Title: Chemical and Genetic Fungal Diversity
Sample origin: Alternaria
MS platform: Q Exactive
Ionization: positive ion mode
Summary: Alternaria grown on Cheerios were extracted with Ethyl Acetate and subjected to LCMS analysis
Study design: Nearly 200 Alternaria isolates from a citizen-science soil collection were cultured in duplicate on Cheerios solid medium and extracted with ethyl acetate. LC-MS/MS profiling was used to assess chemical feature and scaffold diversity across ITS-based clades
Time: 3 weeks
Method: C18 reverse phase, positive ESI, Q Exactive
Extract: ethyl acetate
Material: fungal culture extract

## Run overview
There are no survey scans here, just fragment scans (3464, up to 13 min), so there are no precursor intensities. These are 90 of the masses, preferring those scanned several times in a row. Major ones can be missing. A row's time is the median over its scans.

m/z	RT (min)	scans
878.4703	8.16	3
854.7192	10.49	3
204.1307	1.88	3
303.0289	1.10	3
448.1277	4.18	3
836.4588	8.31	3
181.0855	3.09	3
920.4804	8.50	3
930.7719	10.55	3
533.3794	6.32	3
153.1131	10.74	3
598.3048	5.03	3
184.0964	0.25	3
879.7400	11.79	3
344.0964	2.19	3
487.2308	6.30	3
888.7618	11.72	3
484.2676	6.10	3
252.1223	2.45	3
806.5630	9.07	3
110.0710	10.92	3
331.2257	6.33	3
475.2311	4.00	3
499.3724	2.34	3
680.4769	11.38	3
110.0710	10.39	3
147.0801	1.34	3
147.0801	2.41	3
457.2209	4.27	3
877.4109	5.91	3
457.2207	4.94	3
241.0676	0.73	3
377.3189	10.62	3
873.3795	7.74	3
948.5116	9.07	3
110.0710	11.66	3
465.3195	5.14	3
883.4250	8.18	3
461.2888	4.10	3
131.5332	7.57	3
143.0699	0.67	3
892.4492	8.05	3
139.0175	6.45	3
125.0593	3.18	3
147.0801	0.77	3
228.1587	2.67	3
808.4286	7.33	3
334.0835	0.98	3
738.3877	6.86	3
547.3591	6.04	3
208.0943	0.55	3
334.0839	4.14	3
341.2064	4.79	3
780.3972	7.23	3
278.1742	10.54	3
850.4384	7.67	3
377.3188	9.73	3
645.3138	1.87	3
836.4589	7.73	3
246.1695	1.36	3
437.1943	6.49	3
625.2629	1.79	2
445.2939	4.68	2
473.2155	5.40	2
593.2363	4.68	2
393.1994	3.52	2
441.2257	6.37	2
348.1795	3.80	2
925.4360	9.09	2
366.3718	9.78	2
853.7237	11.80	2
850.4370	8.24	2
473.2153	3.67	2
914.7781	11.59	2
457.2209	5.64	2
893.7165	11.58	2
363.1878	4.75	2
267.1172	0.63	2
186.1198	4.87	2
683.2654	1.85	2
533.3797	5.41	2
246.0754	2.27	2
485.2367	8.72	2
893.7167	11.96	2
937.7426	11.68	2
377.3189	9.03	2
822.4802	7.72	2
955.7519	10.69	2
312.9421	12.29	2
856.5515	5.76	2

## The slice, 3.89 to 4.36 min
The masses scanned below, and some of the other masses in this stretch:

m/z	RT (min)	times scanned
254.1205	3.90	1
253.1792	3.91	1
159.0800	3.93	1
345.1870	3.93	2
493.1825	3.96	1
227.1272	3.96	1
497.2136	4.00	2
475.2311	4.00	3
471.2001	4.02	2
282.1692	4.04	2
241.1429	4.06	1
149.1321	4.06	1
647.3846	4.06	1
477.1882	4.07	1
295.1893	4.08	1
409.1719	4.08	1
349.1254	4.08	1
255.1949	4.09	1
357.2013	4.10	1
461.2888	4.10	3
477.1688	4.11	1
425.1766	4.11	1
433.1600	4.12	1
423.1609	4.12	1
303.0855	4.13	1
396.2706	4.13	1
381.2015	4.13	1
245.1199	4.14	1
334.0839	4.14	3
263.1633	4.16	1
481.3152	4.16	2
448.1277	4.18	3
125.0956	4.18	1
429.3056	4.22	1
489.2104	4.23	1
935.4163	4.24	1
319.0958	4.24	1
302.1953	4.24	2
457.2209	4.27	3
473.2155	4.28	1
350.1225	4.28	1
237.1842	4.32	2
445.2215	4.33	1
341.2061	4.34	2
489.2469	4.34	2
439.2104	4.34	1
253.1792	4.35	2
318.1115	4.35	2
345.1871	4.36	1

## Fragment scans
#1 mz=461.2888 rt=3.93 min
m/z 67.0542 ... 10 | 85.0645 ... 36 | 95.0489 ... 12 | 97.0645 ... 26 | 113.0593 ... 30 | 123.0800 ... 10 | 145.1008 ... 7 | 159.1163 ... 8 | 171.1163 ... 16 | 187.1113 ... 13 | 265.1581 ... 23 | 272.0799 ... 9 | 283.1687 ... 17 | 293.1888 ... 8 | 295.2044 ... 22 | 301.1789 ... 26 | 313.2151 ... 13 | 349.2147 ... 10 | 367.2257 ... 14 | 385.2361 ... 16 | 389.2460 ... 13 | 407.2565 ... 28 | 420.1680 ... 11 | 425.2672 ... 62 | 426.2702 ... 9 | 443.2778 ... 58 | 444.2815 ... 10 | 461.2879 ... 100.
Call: Fragments: 443.2778 C27H39O5+, 425.2672 C27H37O4+. Composition C27H41O6+; not identified further. Confidence 1.00.

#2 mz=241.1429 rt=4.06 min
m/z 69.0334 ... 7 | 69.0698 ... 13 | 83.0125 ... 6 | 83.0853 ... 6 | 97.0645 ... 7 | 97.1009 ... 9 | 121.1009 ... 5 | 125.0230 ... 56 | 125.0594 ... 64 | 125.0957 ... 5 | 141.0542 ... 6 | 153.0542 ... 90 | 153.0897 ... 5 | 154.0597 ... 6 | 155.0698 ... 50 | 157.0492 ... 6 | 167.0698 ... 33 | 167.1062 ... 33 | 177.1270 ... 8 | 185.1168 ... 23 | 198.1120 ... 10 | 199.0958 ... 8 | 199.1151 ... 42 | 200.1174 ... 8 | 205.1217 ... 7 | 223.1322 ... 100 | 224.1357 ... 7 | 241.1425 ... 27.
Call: Fragments: 223.1322 C13H19O3+, 153.0542 C8H9O3+, 125.0594 C7H9O2+. C13H21O4+; most likely C13H20O4 as [M+H]+. No structure assigned. Confidence 1.00.

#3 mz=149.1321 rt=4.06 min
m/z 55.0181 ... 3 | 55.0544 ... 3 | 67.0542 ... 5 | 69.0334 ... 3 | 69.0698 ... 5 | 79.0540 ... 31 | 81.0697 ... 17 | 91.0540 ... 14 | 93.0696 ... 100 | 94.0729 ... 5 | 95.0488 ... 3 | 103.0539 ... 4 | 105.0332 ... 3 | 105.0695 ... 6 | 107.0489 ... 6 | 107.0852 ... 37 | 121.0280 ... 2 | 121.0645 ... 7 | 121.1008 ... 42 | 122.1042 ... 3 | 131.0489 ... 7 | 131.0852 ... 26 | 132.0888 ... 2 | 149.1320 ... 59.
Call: Assigned product ions: 121.1008 C9H13+, 93.0696 C7H9+. Composition C11H17+; not identified further. Confidence 1.00.

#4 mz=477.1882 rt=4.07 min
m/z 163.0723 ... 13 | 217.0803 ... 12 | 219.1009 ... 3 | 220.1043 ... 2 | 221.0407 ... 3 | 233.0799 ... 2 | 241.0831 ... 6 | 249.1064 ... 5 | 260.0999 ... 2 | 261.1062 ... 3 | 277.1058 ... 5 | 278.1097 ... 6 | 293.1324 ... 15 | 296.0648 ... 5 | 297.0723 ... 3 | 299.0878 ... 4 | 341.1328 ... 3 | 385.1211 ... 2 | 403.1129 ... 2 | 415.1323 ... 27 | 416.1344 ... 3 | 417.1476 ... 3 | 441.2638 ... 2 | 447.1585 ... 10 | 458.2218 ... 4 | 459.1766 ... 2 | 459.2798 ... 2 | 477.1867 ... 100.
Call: Tentative composition C26H30NaO7+. Another ion of the same compound would help confirm this.

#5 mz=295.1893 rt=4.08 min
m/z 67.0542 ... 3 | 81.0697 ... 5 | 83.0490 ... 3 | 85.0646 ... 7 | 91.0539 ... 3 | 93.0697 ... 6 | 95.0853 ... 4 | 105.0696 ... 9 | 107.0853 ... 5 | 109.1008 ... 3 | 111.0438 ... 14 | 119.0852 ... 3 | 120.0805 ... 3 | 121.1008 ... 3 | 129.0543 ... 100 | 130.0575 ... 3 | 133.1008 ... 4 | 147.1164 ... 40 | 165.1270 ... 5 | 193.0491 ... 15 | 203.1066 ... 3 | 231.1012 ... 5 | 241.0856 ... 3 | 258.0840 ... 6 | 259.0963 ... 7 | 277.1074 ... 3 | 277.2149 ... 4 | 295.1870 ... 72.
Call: Ranked ion formulas (unconfirmed): C17H27O4+ 0.88. Top candidate: [M+H]+ of C17H26O4. Under C17H27O4+: assigned product ions: 147.1164 C11H15+, 129.0543 C6H9O3+, 111.0438 C6H7O2+, 105.0696 C8H9+. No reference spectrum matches.

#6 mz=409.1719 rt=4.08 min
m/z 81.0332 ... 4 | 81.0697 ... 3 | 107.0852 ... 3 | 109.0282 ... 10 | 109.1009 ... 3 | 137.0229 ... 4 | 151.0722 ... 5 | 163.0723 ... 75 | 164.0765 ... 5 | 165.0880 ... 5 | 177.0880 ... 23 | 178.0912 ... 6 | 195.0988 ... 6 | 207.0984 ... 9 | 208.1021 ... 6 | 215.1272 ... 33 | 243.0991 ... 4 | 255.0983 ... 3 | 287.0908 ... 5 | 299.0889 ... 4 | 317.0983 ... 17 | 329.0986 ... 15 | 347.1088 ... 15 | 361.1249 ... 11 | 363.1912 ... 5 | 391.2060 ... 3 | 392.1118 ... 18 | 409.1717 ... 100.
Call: Tentative composition C18H30KN2O6+. Another ion of the same compound would help confirm this.

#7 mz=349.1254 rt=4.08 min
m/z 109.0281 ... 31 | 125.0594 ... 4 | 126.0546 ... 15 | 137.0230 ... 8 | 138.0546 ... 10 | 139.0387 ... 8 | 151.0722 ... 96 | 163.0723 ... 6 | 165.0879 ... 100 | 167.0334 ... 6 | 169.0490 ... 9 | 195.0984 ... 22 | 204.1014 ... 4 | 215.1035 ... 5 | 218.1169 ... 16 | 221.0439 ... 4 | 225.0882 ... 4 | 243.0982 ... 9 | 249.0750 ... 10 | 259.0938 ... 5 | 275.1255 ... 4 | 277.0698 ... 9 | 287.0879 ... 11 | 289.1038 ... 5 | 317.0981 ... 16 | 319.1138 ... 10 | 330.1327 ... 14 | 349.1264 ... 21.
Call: Fragments with one fitting formula: 169.0490 C8H9O4+, 139.0387 C7H7O3+, 138.0546 C7H8NO2+, 126.0546 C6H8NO2+, 109.0281 C6H5O2+. Ranked ion formulas (unconfirmed): C16H22NaO7+ 0.09. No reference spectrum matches.

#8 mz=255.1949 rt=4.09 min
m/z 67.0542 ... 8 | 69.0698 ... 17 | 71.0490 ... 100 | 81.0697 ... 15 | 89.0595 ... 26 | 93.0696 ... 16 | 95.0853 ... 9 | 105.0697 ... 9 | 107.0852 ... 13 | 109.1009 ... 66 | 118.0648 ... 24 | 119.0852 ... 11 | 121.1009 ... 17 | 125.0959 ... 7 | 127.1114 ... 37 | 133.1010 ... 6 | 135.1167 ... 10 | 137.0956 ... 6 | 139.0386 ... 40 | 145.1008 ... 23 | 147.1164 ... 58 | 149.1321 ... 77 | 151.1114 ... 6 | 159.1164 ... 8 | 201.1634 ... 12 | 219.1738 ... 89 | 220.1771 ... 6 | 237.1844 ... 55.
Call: Peaks explained: 219.1738 C15H23O+, 149.1321 C11H17+, 71.0490 C4H7O+. Composition C15H27O3+; not identified further. Confidence 1.00.

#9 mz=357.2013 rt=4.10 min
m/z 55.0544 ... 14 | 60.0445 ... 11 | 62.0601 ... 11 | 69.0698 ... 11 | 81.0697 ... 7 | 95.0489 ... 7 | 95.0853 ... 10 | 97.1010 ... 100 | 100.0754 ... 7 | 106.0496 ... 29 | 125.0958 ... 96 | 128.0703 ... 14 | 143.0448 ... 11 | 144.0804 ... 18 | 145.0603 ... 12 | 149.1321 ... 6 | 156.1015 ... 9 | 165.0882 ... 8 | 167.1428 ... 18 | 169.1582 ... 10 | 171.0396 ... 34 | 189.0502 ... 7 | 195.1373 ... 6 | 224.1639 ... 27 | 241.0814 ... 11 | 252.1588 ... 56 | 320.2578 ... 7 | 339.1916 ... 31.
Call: Peaks explained: 252.1588 C14H22NO3+, 125.0958 C8H13O+, 97.1010 C7H13+. C17H29N2O6+; most likely C17H28N2O6 as [M+H]+. No structure assigned. Confidence 0.87. Class: Carboxylic acids and derivatives.

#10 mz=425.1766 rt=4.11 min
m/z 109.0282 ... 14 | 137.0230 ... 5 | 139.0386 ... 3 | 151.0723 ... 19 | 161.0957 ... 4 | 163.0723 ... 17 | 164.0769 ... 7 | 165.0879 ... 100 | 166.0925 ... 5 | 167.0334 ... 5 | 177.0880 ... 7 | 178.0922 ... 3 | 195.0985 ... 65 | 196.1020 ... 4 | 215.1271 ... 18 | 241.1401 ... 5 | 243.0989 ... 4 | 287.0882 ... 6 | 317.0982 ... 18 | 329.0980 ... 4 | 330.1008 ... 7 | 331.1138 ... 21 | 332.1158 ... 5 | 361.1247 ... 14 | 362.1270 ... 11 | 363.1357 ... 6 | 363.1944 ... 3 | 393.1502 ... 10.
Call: Precursor loses CH4O to 393.1502. Tentative composition C19H30NaO9+. Another ion of the same compound would help confirm this. Confidence 0.51.

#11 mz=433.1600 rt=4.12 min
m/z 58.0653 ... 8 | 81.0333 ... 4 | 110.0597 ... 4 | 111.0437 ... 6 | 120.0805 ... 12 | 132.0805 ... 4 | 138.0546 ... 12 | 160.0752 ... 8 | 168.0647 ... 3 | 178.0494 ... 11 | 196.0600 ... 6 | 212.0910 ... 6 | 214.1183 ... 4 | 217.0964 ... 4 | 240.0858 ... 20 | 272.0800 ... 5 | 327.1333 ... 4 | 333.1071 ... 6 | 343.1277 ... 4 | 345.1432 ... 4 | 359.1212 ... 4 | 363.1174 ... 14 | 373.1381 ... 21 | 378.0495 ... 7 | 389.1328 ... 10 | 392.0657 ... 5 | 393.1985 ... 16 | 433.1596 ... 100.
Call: Precursor loses C2H4O2 to 373.1381. Fragments with one fitting formula: 138.0546 C7H8NO2+, 120.0805 C8H10N+, 111.0437 C6H7O2+, 110.0597 C6H8NO+, 58.0653 C3H8N+. Often a marker: 120.0805 (phenylalanine immonium); isomers are possible. No formula scored well. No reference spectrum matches.

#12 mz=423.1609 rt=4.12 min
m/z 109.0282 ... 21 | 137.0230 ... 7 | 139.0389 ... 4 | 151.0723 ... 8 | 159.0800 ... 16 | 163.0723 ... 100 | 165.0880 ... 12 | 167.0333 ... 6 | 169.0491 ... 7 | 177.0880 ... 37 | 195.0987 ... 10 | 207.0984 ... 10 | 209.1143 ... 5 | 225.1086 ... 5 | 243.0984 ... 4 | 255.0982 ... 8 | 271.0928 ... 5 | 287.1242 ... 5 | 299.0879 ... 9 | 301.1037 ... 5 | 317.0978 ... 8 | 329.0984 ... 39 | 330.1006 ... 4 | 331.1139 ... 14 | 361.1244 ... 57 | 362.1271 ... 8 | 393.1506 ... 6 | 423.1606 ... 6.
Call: Fragments with one fitting formula: 169.0491 C8H9O4+, 109.0282 C6H5O2+. Ranked ion formulas (unconfirmed): C19H28NaO9+ 0.38. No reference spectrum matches.

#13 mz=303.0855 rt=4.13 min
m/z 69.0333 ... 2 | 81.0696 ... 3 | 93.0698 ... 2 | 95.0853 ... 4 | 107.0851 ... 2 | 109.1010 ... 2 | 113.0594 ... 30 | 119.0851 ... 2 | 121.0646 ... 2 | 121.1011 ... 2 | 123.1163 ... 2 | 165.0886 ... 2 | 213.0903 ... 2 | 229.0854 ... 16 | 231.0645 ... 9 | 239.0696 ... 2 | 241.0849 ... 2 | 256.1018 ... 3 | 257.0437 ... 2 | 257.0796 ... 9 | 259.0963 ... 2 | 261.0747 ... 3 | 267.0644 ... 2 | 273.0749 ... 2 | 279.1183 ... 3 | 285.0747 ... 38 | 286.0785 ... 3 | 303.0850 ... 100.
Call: Assigned product ions: 285.0747 C16H13O5+, 113.0594 C6H9O2+. C16H15O6+; most likely C16H14O6 as [M+H]+. No structure assigned. Confidence 0.95.

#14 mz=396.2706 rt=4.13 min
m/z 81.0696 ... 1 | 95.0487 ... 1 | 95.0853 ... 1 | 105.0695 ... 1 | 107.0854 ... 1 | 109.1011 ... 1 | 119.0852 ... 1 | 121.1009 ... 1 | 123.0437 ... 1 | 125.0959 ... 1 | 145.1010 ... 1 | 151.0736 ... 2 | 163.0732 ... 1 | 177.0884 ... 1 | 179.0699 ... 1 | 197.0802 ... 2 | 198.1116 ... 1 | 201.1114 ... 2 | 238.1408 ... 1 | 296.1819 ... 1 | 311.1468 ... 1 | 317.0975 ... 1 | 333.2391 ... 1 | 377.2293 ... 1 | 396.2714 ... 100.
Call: C20H39NNaO5+; most likely C20H39NO5 as [M+Na]+. No structure assigned. Another ion of the same compound would help confirm this. Confidence 0.83.

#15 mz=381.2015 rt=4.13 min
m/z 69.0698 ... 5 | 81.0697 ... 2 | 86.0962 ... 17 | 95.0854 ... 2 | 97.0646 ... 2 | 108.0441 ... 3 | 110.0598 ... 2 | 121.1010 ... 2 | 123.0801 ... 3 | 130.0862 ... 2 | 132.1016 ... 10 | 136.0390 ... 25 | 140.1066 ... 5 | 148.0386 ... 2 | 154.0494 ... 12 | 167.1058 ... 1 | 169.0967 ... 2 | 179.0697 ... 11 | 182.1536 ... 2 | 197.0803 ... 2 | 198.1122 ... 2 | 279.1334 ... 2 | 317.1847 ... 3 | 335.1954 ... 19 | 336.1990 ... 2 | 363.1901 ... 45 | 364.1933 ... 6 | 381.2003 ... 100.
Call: Precursor loses H2O to 363.1901, CH2O2 to 335.1954. Tentative composition C19H29N2O6+. This scan alone may not settle the call. Confidence 0.72.

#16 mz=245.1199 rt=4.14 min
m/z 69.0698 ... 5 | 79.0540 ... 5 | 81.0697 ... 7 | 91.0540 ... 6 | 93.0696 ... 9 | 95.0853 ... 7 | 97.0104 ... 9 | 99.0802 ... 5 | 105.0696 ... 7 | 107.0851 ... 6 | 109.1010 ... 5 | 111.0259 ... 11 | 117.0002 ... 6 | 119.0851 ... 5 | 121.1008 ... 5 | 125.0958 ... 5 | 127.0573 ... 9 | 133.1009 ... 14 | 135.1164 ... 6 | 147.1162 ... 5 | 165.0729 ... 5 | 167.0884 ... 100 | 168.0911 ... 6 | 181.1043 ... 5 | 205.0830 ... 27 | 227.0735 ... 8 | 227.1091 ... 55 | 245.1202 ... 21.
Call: Peaks explained: 227.1091 C12H19O2S+, 167.0884 C10H15S+, 133.1009 C10H13+, 127.0573 C7H11S+, 111.0259 C6H7S+, 93.0696 C7H9+. Composition C12H21O3S+; not identified further. Confidence 0.99.

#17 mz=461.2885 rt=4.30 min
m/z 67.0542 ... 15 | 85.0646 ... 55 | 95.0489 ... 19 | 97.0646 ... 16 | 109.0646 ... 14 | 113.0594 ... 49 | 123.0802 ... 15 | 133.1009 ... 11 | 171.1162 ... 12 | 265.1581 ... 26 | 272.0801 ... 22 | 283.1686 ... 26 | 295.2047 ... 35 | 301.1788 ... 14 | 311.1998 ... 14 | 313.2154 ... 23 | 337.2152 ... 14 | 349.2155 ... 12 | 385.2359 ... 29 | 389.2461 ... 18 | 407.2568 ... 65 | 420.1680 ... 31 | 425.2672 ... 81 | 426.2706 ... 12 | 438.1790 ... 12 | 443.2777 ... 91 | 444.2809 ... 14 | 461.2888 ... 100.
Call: Assigned product ions: 443.2777 C27H39O5+, 425.2672 C27H37O4+. Composition C27H41O6+; not identified further. Confidence 1.00.

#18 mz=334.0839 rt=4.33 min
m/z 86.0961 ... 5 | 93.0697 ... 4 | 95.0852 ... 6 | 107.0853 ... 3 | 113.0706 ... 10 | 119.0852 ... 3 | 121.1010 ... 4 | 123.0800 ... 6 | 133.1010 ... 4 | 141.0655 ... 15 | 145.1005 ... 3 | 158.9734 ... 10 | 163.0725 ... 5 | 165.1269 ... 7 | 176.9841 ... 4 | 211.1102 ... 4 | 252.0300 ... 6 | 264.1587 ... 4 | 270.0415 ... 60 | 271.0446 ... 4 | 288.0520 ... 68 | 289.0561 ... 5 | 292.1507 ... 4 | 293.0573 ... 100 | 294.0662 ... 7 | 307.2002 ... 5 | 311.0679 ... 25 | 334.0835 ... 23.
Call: Fragments with one fitting formula: 141.0655 C6H9N2O2+, 123.0800 C8H11O+, 113.0706 C5H9N2O+, 95.0852 C7H11+. No formula scored well. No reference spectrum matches.

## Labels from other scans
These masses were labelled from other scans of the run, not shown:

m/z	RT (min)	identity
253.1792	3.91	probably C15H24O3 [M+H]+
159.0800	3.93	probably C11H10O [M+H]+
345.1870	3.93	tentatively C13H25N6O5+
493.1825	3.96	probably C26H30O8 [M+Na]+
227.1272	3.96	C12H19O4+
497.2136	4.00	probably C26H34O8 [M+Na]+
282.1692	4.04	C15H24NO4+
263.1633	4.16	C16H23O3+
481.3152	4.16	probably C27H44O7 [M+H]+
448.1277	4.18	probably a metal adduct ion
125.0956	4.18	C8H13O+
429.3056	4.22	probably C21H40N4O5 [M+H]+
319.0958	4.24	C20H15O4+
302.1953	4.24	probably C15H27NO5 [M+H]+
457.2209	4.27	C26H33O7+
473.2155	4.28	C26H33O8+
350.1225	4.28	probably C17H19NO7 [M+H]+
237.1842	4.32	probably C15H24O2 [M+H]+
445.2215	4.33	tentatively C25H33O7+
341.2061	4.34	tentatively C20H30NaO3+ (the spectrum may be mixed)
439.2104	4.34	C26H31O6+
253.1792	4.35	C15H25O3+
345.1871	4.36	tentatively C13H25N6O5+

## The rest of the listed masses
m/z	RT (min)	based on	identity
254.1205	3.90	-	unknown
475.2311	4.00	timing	probably [M+H]+ of the molecule that gives 497.2136 (C26H34O8)
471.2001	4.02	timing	probably [M+H]+ of the molecule that gives 493.1825 (C26H30O8)
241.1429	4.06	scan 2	probably C13H20O4 [M+H]+
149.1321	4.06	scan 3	C11H17+
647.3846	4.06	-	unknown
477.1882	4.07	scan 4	tentatively C26H30NaO7+
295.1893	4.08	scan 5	unknown
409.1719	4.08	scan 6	tentatively C18H30KN2O6+
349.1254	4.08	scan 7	unknown
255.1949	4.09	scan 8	C15H27O3+
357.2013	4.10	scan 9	probably C17H28N2O6 [M+H]+
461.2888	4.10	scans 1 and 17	C27H41O6+
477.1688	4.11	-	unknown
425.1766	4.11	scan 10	tentatively C19H30NaO9+
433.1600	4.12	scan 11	unknown
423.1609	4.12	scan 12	unknown
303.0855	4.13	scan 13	probably C16H14O6 [M+H]+
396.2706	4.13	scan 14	probably C20H39NO5 [M+Na]+
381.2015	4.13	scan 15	tentatively C19H29N2O6+
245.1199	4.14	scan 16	C12H21O3S+
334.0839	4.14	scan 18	unknown
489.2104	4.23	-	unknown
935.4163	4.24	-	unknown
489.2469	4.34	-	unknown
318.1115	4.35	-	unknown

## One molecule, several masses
- At 3.96 min, 2 masses probably come from one molecule, C26H30O8: 493.1825 [M+Na]+ and 471.2001 [M+H]+.
- At 4.00 min, 2 masses probably come from one molecule, C26H34O8: 497.2136 [M+Na]+ and 475.2311 [M+H]+.